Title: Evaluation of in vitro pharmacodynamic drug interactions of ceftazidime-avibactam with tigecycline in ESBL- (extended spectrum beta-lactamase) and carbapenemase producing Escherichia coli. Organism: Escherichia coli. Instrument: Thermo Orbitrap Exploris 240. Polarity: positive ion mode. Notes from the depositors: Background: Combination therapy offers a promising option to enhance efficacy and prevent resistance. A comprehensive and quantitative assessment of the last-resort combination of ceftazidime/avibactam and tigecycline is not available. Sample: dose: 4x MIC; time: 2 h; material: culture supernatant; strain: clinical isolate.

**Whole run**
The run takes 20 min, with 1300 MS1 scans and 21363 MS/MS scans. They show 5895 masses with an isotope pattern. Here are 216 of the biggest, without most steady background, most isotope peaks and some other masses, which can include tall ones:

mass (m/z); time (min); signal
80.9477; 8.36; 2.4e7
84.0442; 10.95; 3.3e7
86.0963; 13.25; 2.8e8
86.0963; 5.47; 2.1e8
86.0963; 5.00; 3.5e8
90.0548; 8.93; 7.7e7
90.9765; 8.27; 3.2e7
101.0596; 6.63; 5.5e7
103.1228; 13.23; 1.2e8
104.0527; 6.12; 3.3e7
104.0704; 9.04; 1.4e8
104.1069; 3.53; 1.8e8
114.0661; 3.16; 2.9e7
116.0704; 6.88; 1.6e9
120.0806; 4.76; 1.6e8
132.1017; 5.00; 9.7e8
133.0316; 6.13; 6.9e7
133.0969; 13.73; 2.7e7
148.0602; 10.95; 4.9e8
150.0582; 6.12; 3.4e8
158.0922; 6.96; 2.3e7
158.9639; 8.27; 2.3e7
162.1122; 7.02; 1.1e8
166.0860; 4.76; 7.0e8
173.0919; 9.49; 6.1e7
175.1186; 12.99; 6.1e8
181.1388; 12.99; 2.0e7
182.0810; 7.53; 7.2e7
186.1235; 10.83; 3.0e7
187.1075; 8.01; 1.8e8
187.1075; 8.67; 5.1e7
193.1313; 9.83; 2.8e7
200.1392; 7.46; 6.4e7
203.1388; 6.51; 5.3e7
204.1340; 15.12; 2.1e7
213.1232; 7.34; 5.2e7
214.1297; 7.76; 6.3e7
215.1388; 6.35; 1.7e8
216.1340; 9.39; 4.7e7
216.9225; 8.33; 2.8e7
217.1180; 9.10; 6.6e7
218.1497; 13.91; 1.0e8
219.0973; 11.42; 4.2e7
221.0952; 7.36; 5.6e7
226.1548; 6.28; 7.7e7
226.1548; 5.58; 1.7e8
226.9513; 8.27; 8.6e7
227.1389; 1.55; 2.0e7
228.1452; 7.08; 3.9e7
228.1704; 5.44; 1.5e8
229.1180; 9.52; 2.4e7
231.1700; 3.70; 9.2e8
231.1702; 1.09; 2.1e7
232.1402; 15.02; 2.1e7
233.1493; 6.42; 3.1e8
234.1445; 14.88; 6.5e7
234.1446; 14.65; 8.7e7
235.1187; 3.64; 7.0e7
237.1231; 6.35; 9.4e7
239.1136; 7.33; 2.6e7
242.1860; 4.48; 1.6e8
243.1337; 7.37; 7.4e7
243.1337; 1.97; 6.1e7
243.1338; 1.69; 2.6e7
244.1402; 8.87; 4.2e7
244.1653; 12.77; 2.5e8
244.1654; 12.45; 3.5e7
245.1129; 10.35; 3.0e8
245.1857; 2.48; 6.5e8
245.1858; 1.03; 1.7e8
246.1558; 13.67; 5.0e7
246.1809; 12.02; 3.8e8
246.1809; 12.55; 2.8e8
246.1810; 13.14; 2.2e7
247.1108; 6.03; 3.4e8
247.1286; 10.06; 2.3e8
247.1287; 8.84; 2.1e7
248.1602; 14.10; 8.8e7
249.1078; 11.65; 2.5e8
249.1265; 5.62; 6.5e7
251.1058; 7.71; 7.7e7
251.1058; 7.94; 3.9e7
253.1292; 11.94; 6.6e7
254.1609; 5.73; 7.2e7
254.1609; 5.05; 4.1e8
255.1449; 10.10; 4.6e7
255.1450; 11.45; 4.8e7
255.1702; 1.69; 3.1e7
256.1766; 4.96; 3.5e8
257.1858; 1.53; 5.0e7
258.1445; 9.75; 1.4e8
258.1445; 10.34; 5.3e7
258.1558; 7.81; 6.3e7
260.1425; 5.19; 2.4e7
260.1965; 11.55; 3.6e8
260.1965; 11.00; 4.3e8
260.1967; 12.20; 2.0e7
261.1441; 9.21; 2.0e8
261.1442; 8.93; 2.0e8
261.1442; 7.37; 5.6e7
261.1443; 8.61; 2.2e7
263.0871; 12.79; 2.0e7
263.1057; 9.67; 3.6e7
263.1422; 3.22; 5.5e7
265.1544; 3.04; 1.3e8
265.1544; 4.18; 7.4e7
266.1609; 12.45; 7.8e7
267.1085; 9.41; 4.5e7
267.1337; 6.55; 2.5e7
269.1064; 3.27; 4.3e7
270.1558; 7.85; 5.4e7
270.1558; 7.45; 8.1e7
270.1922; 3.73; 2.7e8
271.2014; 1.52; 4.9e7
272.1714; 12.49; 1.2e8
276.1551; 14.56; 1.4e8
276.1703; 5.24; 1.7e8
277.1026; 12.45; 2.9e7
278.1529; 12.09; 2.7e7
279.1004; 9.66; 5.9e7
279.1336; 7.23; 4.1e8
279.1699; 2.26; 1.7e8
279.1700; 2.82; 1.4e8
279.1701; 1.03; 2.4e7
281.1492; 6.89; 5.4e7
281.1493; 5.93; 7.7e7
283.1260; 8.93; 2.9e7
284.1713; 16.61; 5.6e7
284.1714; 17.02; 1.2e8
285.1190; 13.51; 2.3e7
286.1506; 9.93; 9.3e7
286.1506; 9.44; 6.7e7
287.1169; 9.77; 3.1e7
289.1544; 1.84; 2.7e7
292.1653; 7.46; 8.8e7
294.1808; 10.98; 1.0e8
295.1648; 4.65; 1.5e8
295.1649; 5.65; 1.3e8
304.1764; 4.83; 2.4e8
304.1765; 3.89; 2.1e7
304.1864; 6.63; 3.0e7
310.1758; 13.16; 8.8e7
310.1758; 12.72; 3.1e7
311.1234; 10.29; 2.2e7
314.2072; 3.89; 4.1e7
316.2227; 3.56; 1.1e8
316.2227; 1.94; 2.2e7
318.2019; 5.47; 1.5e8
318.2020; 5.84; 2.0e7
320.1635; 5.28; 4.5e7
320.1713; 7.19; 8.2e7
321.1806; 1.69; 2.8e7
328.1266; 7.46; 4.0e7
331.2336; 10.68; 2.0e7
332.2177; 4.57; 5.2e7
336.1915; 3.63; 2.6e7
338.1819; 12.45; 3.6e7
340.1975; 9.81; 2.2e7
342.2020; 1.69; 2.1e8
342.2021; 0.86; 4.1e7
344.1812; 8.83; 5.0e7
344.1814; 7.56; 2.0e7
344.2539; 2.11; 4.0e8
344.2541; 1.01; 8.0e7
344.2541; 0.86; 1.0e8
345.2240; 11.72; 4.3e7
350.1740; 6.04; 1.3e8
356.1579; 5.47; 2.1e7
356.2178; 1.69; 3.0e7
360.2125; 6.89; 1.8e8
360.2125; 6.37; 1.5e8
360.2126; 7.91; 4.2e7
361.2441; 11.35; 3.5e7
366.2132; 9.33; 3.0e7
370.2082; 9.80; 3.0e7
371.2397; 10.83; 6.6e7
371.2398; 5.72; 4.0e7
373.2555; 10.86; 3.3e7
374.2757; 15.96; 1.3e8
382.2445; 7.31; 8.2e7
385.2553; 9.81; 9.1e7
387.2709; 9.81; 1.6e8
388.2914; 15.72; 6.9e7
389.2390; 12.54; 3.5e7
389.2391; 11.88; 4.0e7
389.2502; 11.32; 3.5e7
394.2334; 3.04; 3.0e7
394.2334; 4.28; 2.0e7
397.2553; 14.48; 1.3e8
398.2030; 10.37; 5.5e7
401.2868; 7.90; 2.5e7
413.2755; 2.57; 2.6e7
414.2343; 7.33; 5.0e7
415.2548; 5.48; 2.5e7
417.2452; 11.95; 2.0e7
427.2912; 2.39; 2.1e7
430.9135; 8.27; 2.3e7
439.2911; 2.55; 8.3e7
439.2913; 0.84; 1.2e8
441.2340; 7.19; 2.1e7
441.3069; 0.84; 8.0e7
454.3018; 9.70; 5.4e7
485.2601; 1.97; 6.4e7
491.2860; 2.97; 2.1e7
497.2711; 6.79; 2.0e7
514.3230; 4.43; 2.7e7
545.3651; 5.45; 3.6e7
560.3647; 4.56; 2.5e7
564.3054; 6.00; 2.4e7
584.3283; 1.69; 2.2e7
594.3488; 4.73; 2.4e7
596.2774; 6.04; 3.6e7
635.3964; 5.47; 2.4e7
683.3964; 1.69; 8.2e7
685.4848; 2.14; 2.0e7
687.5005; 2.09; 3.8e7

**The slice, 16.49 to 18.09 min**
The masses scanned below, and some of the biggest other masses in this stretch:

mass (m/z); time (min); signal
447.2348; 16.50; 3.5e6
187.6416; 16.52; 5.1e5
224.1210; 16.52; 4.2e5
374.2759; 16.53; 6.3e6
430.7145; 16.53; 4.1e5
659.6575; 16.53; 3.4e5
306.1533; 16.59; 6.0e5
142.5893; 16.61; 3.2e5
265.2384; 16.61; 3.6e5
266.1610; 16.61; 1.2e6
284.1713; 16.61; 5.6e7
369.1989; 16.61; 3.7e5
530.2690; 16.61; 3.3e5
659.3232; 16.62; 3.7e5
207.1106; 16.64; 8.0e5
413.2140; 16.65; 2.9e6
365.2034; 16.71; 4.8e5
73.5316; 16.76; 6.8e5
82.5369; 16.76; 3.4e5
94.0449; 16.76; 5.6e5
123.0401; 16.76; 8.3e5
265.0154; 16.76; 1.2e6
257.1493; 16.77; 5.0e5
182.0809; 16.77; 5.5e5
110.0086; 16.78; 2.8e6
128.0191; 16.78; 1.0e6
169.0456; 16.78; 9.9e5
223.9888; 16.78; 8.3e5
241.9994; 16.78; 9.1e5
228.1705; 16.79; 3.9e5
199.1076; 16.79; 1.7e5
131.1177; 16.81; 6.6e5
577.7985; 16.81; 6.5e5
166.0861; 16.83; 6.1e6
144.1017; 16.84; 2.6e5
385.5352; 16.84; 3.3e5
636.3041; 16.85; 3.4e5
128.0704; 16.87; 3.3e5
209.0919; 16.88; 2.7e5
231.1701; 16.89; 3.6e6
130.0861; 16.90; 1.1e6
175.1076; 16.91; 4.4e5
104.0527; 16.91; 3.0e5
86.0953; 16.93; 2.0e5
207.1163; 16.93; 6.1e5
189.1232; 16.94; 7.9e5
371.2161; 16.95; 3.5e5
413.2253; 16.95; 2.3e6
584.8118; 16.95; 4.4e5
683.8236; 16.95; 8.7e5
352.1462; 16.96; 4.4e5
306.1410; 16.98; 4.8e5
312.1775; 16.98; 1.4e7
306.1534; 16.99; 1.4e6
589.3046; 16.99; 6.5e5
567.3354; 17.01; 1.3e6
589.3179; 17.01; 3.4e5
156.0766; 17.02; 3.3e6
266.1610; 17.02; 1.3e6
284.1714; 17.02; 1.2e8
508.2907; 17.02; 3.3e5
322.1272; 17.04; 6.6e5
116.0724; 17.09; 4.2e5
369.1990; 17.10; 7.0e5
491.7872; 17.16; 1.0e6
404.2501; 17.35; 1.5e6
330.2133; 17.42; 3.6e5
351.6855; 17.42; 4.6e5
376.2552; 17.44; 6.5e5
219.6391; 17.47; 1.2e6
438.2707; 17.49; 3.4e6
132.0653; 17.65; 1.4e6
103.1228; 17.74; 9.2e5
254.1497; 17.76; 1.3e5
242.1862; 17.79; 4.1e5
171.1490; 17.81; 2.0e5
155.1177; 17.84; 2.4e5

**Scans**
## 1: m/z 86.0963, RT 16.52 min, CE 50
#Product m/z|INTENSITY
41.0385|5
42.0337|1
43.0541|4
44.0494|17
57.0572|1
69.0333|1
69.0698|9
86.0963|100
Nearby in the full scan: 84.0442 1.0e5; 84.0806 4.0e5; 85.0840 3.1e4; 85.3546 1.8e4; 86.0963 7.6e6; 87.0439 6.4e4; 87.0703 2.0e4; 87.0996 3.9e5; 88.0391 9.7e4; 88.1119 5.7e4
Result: Ion formula C5H12N+; adduct and structure open. May be an in-source fragment.
Fragment ions:
- m/z 41.0385 C3H5+
- m/z 42.0337 C2H4N+
- m/z 43.0541 C3H7+
- m/z 44.0494 C2H6N+
- m/z 69.0698 C5H9+
- m/z 86.0963 precursor

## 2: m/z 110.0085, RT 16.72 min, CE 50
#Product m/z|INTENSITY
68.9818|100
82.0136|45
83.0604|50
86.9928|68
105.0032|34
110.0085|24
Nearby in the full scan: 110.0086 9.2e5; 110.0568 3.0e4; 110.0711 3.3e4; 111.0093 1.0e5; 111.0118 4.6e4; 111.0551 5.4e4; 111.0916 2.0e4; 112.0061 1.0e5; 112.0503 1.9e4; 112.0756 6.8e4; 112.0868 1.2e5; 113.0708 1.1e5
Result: Likely magnesium adduct ion: MgC3H4NO2+.

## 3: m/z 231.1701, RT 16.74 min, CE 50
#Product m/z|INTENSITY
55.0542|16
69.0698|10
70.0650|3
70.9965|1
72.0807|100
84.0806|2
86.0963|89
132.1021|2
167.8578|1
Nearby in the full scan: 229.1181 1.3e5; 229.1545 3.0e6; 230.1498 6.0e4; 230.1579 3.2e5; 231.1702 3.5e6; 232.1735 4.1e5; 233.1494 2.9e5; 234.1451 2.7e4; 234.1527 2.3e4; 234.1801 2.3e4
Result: C11H22N2O3, seen as [M+H]+. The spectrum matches ValylIsoleucine, CCC(C)C(NC(=O)C(N)C(C)C)C(=O)O (MSI level 2). A positional isomer or stereoisomer could give the same spectrum.
Fragment ions:
- m/z 55.0542 C4H7+
- m/z 70.0650 C4H8N+
- m/z 72.0807 C4H10N+
- m/z 84.0806 C5H10N+
- m/z 86.0963 C5H12N+
- m/z 132.1021 C6H14NO2+

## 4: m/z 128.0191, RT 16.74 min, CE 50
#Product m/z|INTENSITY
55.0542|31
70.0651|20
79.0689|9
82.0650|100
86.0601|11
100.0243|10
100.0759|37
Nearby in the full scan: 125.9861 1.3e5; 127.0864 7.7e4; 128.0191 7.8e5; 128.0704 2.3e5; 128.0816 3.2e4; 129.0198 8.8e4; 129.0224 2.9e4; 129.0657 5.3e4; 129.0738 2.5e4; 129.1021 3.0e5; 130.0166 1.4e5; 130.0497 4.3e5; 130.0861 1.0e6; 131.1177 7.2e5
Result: Neutral losses: CO to 100.0243.

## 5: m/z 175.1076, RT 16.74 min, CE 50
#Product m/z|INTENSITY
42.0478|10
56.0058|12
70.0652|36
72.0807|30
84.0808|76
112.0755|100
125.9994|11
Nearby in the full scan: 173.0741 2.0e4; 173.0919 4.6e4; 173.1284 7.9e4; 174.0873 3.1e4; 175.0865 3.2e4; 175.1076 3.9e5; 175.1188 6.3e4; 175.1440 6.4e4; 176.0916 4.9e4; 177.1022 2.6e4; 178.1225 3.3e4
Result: Ion formula C7H15N2O3+; adduct and structure open. Likely class: Carboxylic acids and derivatives.
Fragment ions:
- m/z 70.0652 C4H8N+
- m/z 72.0807 C4H10N+
- m/z 84.0808 C5H10N+
- m/z 112.0755 C6H10NO+
Candidates for C7H14N2O3 [M+H]+, with the chance of each:
- N-epsilon-Formyl-L-lysine, NC(CCCCNC=O)C(=O)O, p=0.20
- none of these, p=0.80

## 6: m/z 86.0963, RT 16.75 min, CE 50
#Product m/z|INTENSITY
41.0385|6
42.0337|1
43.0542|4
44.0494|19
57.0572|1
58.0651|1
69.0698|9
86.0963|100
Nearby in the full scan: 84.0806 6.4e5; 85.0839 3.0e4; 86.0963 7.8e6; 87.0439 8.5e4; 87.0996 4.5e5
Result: Ion formula C5H12N+; adduct and structure open. May be an in-source fragment.
Fragment ions:
- m/z 41.0385 C3H5+
- m/z 42.0337 C2H4N+
- m/z 43.0542 C3H7+
- m/z 44.0494 C2H6N+
- m/z 69.0698 C5H9+
- m/z 86.0963 precursor

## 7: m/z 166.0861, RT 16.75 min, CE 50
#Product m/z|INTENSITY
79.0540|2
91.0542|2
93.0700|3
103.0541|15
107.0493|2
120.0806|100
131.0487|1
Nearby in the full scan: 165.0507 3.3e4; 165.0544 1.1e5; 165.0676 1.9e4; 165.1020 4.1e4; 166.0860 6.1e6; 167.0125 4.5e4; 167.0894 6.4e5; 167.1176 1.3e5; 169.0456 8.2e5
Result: Level 2: Phenylalanine | C9H11NO2 | [M+H]+ | C(c1ccccc1)C(N)C(=O)O.
Fragment ions:
- m/z 79.0540 C6H7+
- m/z 91.0542 C7H7+
- m/z 93.0700 C7H9+
- m/z 103.0541 C8H7+
- m/z 107.0493 C7H7O+
- m/z 120.0806 C8H10N+
- m/z 131.0487 C9H7O+

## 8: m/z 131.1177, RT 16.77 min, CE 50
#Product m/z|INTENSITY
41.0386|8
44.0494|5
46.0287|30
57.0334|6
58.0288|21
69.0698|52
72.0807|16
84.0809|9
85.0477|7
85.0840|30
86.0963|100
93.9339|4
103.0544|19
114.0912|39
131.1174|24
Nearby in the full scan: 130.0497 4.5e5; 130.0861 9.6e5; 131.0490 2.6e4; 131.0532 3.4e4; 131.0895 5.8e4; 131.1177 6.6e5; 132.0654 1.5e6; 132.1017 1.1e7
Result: C6H15N2O+; most likely C6H14N2O as [M+H]+. No structure assigned.
Fragment ions:
- m/z 41.0386 C3H5+
- m/z 44.0494 C2H6N+
- m/z 46.0287 CH4NO+
- m/z 57.0334 C3H5O+
- m/z 58.0288 C2H4NO+
- m/z 69.0698 C5H9+
- m/z 72.0807 C4H10N+
- m/z 84.0809 C5H10N+
- m/z 86.0963 C5H12N+
- m/z 114.0912 C6H12NO+
- m/z 131.1174 precursor
Candidates for C6H14N2O [M+H]+, with the chance of each:
- N-(5-aminopentyl)formamide, NCCCCCNC=O, p=0.45
- none of these, p=0.55

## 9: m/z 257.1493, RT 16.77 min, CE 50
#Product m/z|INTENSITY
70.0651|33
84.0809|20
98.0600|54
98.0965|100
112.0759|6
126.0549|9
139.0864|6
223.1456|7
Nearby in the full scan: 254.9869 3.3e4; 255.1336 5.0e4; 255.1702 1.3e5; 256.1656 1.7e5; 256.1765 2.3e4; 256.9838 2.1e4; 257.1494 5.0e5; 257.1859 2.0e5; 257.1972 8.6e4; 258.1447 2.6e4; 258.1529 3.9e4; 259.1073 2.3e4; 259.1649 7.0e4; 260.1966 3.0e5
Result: C12H21N2O4+; most likely C12H20N2O4 as [M+H]+. No structure assigned. Likely class: Carboxylic acids and derivatives.
Fragment ions:
- m/z 70.0651 C4H8N+
- m/z 84.0809 C5H10N+
- m/z 98.0600 C5H8NO+
- m/z 98.0965 C6H12N+
- m/z 112.0759 C6H10NO+
- m/z 126.0549 C6H8NO2+
- m/z 139.0864 C7H11N2O+
Candidates for C12H20N2O4 [M+H]+, with the chance of each:
- CCC(C)C(NC(=O)CN1CCCC1=O)C(=O)O, p=0.10
- CC(C)CC(NC(=O)C1CCCN1C=O)C(=O)O (in silico), p=0.06
- CCC(C)C(NC(=O)C1CCCN1C=O)C(=O)O (in silico), p=0.05
- CC(C)CC(NC(=O)CN1CCCC1=O)C(=O)O, p=0.03
- none of these, p=0.76

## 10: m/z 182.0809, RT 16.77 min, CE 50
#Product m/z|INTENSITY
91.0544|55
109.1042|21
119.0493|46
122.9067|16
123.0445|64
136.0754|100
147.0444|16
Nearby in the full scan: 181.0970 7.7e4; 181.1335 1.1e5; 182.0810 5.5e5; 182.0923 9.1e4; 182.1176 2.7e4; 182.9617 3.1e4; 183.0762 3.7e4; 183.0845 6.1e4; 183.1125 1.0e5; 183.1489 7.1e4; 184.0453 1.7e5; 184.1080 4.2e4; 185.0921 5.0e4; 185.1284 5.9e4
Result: Tyrosine, C9H11NO3, [M+H]+, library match (level 2). SMILES c1cc(CC(N)C(=O)O)ccc1O.
Fragment ions:
- m/z 91.0544 C7H7+ benzyl/tropylium
- m/z 119.0493 C8H7O+
- m/z 123.0445 C7H7O2+
- m/z 136.0754 C8H10NO+ tyrosine immonium
- m/z 147.0444 C9H7O2+

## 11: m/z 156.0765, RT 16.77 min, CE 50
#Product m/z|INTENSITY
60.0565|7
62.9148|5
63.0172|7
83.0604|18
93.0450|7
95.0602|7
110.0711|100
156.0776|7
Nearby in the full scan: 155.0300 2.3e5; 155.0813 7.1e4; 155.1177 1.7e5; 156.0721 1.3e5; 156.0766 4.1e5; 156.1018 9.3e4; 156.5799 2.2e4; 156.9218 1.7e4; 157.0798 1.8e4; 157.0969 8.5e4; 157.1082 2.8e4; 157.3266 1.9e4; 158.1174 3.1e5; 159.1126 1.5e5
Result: Ion formula C6H10N3O2+; adduct and structure open. May be an in-source fragment.
Fragment ions:
- m/z 83.0604 C4H7N2+
- m/z 93.0450 C5H5N2+
- m/z 95.0602 C5H7N2+
- m/z 110.0711 C5H8N3+
- m/z 156.0776 precursor

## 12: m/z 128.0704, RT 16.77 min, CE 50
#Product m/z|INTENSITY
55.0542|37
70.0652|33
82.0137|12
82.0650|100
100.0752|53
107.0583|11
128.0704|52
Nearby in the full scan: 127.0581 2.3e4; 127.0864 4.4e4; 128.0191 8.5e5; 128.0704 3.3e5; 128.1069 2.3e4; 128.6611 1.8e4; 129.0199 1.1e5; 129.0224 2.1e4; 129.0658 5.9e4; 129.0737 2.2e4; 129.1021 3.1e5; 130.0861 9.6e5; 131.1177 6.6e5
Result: Ion formula C6H10NO2+; adduct and structure open.
Fragment ions:
- m/z 55.0542 C4H7+
- m/z 70.0652 C4H8N+
- m/z 82.0650 C5H8N+
- m/z 100.0752 C5H10NO+
- m/z 128.0704 precursor
Candidates, with the chance of each:
- O=C(O)C1=NCCCC1 as [M+H]+, p=0.31
- Isoguvacine, O=C(O)C1=CCNCC1 as [M+H]+, p=0.07
- O=C(O)C1CCC(O)CN1 as [M+H-H2O]+, p=0.04
- 4-Methylene-proline, C=C1CNC(C(=O)O)C1 as [M+H]+, p=0.04
- none of these, p=0.54

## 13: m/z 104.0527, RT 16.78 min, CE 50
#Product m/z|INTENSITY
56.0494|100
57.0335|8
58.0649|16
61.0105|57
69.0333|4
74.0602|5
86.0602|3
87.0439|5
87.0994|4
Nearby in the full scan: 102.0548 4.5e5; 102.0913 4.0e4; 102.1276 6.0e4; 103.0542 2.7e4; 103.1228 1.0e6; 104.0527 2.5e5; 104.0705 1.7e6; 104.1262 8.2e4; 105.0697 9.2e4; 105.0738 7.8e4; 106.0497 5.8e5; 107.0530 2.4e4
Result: Ion formula C4H10NS+; adduct and structure open. May be an in-source fragment.
Fragment ions:
- m/z 56.0494 C3H6N+
- m/z 58.0649 C3H8N+
- m/z 61.0105 C2H5S+

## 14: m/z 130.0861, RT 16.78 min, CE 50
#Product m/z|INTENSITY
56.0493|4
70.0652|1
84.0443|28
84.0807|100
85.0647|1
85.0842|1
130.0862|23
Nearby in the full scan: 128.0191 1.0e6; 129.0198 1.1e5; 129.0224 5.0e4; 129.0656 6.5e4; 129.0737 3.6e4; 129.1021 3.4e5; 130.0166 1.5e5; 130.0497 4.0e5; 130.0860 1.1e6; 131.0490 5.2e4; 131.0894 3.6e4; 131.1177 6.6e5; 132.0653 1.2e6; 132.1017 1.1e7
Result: Ion formula C6H12NO2+; adduct and structure open. Likely class: Carboxylic acids and derivatives.
Fragment ions:
- m/z 56.0493 C3H6N+
- m/z 84.0443 C4H6NO+
- m/z 84.0807 C5H10N+
- m/z 130.0862 precursor

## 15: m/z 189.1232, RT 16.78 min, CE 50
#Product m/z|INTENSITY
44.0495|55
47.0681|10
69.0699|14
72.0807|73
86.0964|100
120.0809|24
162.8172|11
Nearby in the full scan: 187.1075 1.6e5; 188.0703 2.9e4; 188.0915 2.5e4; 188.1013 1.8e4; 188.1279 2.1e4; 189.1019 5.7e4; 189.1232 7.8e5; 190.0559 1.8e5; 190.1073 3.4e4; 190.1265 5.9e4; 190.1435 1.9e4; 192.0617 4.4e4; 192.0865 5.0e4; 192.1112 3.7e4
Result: C8H17N2O3+; most likely C8H16N2O3 as [M+H]+. No structure assigned. Likely class: Carboxylic acids and derivatives.
Fragment ions:
- m/z 44.0495 C2H6N+
- m/z 69.0699 C5H9+
- m/z 72.0807 C4H10N+
- m/z 86.0964 C5H12N+

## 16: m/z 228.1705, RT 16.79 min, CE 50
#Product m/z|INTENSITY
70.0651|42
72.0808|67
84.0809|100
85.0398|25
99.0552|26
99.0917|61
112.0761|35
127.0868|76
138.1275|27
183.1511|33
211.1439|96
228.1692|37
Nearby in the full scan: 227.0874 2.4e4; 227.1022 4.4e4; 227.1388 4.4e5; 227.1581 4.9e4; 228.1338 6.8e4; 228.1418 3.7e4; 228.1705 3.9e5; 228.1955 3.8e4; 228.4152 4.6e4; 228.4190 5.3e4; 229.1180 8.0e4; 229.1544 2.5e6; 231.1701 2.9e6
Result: Ion formula C11H22N3O2+; adduct and structure open.
Fragment ions:
- m/z 70.0651 C4H8N+
- m/z 72.0808 C4H10N+
- m/z 84.0809 C5H10N+
- m/z 85.0398 C3H5N2O+
- m/z 99.0552 C4H7N2O+
- m/z 99.0917 C5H11N2+
- m/z 112.0761 C6H10NO+
- m/z 127.0868 C6H11N2O+
- m/z 138.1275 C9H16N+
- m/z 211.1439 C11H19N2O2+
- m/z 228.1692 precursor

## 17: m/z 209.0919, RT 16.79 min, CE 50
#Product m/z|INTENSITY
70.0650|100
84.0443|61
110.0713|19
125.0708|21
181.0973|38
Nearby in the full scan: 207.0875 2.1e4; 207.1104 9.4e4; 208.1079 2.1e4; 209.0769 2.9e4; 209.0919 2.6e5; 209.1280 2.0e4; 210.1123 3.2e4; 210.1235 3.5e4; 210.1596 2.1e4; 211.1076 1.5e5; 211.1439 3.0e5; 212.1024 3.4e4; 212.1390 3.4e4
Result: Ion formula C10H13N2O3+; adduct and structure open.
Fragment ions:
- m/z 70.0650 C4H8N+
- m/z 84.0443 C4H6NO+
- m/z 125.0708 C6H9N2O+
- m/z 181.0973 C9H13N2O2+
Candidates, with the chance of each:
- 1,7-diazatricyclo[7.3.0.03,7]dodecane-2,6,8-trione, O=C1C2CCC(=O)N2C(=O)C2CCCN12 as [M+H]+, p=0.21
- Cyclo(Pro-Glu), O=C(O)CCC1NC(=O)C2CCCN2C1=O as [M+H-H2O]+, p=0.10
- PyroGlu-Pro, O=C1CCC(C(=O)N2CCCC2C(=O)O)N1 as [M+H-H2O]+, p=0.06
- none of these, p=0.63

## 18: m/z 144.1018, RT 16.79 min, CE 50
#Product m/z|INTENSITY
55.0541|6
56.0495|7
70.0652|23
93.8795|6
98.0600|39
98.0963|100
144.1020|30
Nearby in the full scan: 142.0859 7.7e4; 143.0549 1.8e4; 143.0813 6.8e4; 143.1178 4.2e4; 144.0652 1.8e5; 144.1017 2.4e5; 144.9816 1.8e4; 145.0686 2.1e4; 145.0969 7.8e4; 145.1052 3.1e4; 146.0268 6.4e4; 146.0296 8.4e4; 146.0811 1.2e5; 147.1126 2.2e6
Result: Ion formula C7H14NO2+; adduct and structure open.
Fragment ions:
- m/z 55.0541 C4H7+
- m/z 56.0495 C3H6N+
- m/z 70.0652 C4H8N+
- m/z 98.0600 C5H8NO+
- m/z 98.0963 C6H12N+
- m/z 144.1020 precursor

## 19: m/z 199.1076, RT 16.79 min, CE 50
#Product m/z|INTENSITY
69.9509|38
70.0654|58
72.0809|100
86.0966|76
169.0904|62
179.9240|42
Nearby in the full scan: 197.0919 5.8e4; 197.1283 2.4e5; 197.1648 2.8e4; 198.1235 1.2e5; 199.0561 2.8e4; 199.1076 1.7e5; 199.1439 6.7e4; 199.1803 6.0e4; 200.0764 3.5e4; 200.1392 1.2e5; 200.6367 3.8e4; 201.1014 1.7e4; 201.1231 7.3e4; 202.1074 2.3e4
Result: Ion formula C9H15N2O3+; adduct and structure open.
Fragment ions:
- m/z 70.0654 C4H8N+
- m/z 72.0809 C4H10N+
- m/z 86.0966 C5H12N+

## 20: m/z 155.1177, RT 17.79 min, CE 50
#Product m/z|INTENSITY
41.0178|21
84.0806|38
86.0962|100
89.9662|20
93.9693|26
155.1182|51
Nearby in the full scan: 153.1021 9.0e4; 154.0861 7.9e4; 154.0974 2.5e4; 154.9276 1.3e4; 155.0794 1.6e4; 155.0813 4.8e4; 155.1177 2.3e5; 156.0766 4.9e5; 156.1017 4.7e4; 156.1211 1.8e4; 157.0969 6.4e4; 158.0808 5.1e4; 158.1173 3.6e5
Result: C8H15N2O+; most likely C8H14N2O as [M+H]+. No structure assigned.
Fragment ions:
- m/z 84.0806 C5H10N+
- m/z 86.0962 C5H12N+
- m/z 155.1182 precursor

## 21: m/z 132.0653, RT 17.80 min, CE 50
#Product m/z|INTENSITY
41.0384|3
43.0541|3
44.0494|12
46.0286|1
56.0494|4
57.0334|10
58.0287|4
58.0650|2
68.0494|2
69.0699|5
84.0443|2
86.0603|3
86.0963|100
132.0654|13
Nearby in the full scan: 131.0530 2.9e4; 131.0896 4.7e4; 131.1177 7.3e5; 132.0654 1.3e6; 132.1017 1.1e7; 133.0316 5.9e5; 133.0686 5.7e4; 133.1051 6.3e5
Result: Ion formula C5H10NO3+; adduct and structure open. Some main peaks are unassigned, so the spectrum may be mixed. The spectrum may be mixed.

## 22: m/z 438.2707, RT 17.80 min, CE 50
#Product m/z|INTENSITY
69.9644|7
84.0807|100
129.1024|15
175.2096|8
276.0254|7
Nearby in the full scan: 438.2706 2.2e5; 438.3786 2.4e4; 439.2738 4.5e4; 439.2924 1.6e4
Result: Tentative composition C21H36N5O5+.
Fragment ions:
- m/z 84.0807 C5H10N+
- m/z 129.1024 C6H13N2O+
Candidates for C21H35N5O5 [M+H]+, with the chance of each:
- Lysyl-tyrosyl-lysine acetate, NCCCCC(N)C(=O)NC(Cc1ccc(O)cc1)C(=O)NC(CCCCN)C(=O)O, p=0.44
- Lys-Lys-Tyr, NCCCCC(N)C(=O)NC(CCCCN)C(=O)NC(Cc1ccc(O)cc1)C(=O)O, p=0.05
- none of these, p=0.51

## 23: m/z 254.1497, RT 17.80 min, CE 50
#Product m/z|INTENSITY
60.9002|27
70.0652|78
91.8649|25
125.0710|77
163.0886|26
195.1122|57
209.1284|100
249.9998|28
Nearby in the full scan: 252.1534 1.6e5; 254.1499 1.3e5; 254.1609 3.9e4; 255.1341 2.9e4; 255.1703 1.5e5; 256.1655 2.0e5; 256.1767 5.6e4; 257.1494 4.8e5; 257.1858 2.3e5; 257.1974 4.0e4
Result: Tentative composition C12H20N3O3+.
Fragment ions:
- m/z 70.0652 C4H8N+
- m/z 125.0710 C6H9N2O+
- m/z 195.1122 C10H15N2O2+
- m/z 209.1284 C11H17N2O2+

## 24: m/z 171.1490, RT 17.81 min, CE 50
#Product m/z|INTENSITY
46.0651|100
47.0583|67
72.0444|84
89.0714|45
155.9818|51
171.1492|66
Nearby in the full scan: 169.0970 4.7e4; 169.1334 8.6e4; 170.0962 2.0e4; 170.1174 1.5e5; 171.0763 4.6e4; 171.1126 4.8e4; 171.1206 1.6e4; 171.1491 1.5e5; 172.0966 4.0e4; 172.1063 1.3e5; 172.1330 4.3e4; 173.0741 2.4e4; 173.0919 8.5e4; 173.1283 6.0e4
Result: C9H19N2O+; most likely C9H18N2O as [M+H]+. No structure assigned.
Fragment ions:
- m/z 46.0651 C2H8N+
- m/z 72.0444 C3H6NO+
- m/z 89.0714 C3H9N2O+
- m/z 171.1492 precursor
Candidates for C9H18N2O [M+H]+, with the chance of each:
- 3-Cyclohexyl-1,1-dimethylurea, CN(C)C(=O)NC1CCCCC1, p=0.15
- none of these, p=0.85

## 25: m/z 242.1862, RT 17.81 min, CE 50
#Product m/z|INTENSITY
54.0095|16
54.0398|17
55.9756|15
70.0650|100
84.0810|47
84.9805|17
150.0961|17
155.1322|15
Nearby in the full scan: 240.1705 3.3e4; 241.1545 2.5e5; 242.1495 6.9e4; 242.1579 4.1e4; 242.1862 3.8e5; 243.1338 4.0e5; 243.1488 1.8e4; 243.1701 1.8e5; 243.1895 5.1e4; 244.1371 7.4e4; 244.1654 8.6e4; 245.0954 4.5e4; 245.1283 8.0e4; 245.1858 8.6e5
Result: Ion formula C12H24N3O2+; adduct and structure open. A better scan would help confirm this.
Fragment ions:
- m/z 70.0650 C4H8N+
- m/z 84.0810 C5H10N+
Candidates for C12H23N3O2 [M+H]+, with the chance of each:
- 3-(4-aminobutyl)-6-(2-methylpropyl)piperazine-2,5-dione, CC(C)CC1NC(=O)C(CCCCN)NC1=O, p=0.30
- 3-(4-aminobutyl)-6-[(2S)-butan-2-yl]piperazine-2,5-dione, CCC(C)C1NC(=O)C(CCCCN)NC1=O (in silico), p=0.11
- none of these, p=0.59

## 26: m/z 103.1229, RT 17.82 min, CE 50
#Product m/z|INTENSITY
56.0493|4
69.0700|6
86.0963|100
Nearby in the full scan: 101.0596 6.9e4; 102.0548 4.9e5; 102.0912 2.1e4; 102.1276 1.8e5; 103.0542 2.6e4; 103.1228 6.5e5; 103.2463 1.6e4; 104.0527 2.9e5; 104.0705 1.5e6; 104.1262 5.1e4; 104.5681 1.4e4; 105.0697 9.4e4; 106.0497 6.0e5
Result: Likely Cadaverine, NCCCCCN (C5H14N2, [M+H]+).
Fragment ions:
- m/z 56.0493 C3H6N+
- m/z 86.0963 C5H12N+
Candidates for C5H14N2 [M+H]+, with the chance of each:
- Cadaverine, NCCCCCN, p=0.86
- none of these, p=0.14

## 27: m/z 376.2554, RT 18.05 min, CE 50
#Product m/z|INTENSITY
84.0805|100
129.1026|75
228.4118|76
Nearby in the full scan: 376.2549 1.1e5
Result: C16H34N5O5+; most likely C16H33N5O5 as [M+H]+. No structure assigned. Likely class: Polypeptides.
Fragment ions:
- m/z 84.0805 C5H10N+
- m/z 129.1026 C6H13N2O+
Candidates for C16H33N5O5 [M+H]+, with the chance of each:
- lysylthreonyllysine, CC(O)C(NC(=O)C(N)CCCCN)C(=O)NC(CCCCN)C(=O)O, p=0.21
- threonyllysyllysine, CC(O)C(N)C(=O)NC(CCCCN)C(=O)NC(CCCCN)C(=O)O, p=0.06
- none of these, p=0.73

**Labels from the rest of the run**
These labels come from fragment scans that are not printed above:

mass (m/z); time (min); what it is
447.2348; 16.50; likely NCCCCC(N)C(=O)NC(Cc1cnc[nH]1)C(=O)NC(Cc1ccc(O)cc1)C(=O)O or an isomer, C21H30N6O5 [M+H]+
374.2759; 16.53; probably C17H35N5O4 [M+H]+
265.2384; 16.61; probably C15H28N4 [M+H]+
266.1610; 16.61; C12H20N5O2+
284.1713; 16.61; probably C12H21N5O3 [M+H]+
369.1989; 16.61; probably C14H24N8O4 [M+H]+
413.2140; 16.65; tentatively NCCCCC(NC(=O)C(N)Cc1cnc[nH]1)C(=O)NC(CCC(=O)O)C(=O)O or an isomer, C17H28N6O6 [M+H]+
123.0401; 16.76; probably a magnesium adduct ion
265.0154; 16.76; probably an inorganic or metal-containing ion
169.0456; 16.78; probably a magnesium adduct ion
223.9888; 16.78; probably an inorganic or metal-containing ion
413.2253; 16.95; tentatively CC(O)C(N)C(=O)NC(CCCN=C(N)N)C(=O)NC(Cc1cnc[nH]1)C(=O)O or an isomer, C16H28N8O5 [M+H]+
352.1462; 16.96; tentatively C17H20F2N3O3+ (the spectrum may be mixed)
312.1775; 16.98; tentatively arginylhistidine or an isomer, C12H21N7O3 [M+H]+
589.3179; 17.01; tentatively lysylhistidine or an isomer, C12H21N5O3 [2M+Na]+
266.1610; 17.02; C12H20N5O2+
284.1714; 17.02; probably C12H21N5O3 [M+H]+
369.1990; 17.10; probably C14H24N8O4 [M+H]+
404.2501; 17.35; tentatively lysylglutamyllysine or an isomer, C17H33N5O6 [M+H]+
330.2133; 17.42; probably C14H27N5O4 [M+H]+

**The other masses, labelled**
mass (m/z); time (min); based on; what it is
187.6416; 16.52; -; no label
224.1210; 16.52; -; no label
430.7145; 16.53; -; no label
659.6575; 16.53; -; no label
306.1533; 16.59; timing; probably [M+Na]+ of the molecule that gives 284.1713 (C12H21N5O3)
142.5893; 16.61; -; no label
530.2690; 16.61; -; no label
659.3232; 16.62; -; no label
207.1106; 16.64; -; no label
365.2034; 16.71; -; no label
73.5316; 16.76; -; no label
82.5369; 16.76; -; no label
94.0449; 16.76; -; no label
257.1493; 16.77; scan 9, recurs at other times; probably C12H20N2O4 [M+H]+ (perhaps background, or a peak's tail)
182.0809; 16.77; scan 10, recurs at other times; putatively Tyrosine, C9H11NO3 [M+H]+ (perhaps background, or a peak's tail)
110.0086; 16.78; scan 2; probably a magnesium adduct ion
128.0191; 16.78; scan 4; no label
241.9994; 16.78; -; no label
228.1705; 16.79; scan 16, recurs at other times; C11H22N3O2+ (perhaps background, or a peak's tail)
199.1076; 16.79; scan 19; C9H15N2O3+
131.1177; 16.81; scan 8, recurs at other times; probably C6H14N2O [M+H]+ (perhaps background, or a peak's tail)
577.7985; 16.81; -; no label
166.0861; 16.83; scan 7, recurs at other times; putatively Phenylalanine, C9H11NO2 [M+H]+ (perhaps background, or a peak's tail)
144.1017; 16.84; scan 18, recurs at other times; C7H14NO2+ (perhaps background, or a peak's tail)
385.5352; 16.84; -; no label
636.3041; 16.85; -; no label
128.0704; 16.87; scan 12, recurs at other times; C6H10NO2+ (perhaps background, or a peak's tail)
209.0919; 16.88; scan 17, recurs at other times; C10H13N2O3+ (perhaps background, or a peak's tail)
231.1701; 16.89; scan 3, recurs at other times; putatively ValylIsoleucine or an isomer, C11H22N2O3 [M+H]+ (perhaps background, or a peak's tail)
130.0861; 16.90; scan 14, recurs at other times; C6H12NO2+ (perhaps background, or a peak's tail)
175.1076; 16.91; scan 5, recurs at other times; C7H15N2O3+ (perhaps background, or a peak's tail)
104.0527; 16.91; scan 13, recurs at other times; C4H10NS+ (perhaps background, or a peak's tail)
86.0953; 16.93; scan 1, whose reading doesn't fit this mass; no label
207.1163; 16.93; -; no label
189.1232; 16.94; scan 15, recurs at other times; probably C8H16N2O3 [M+H]+ (perhaps background, or a peak's tail)
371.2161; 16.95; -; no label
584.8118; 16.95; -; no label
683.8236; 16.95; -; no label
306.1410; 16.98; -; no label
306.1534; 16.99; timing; probably [M+Na]+ of the molecule that gives 284.1714 (C12H21N5O3)
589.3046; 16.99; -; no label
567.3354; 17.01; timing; probably [2M+H]+ of the molecule that gives 589.3179 (tentatively lysylhistidine or an isomer)
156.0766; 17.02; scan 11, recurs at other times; C6H10N3O2+ (perhaps background, or a peak's tail)
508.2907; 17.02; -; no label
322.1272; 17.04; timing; probably [M+K]+ of the molecule that gives 284.1714 (C12H21N5O3)
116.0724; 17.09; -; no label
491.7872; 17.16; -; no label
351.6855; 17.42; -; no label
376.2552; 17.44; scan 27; probably C16H33N5O5 [M+H]+
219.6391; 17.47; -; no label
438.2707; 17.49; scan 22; tentatively C21H36N5O5+
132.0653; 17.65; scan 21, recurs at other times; probably C5H10NO3+ (the spectrum may be mixed) (perhaps background, or a peak's tail)
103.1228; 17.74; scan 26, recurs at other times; likely Cadaverine, C5H14N2 [M+H]+ (perhaps background, or a peak's tail)
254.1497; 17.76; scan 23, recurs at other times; tentatively C12H20N3O3+ (perhaps background, or a peak's tail)
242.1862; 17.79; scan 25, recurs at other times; probably C12H24N3O2+ (perhaps background, or a peak's tail)
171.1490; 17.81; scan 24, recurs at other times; probably C9H18N2O [M+H]+ (perhaps background, or a peak's tail)
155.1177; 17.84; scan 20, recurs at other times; probably C8H14N2O [M+H]+ (perhaps background, or a peak's tail)

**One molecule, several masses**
- At 16.61 min, 2 masses probably come from one molecule, C12H21N5O3: 284.1713 [M+H]+ and 306.1533 [M+Na]+.
- At 17.01 min, 2 masses probably come from one molecule, tentatively lysylhistidine or an isomer (C12H21N5O3): 589.3179 [2M+Na]+ and 567.3354 [2M+H]+.
- At 17.02 min, 3 masses probably come from one molecule, C12H21N5O3: 284.1714 [M+H]+, 306.1534 [M+Na]+ and 322.1272 [M+K]+.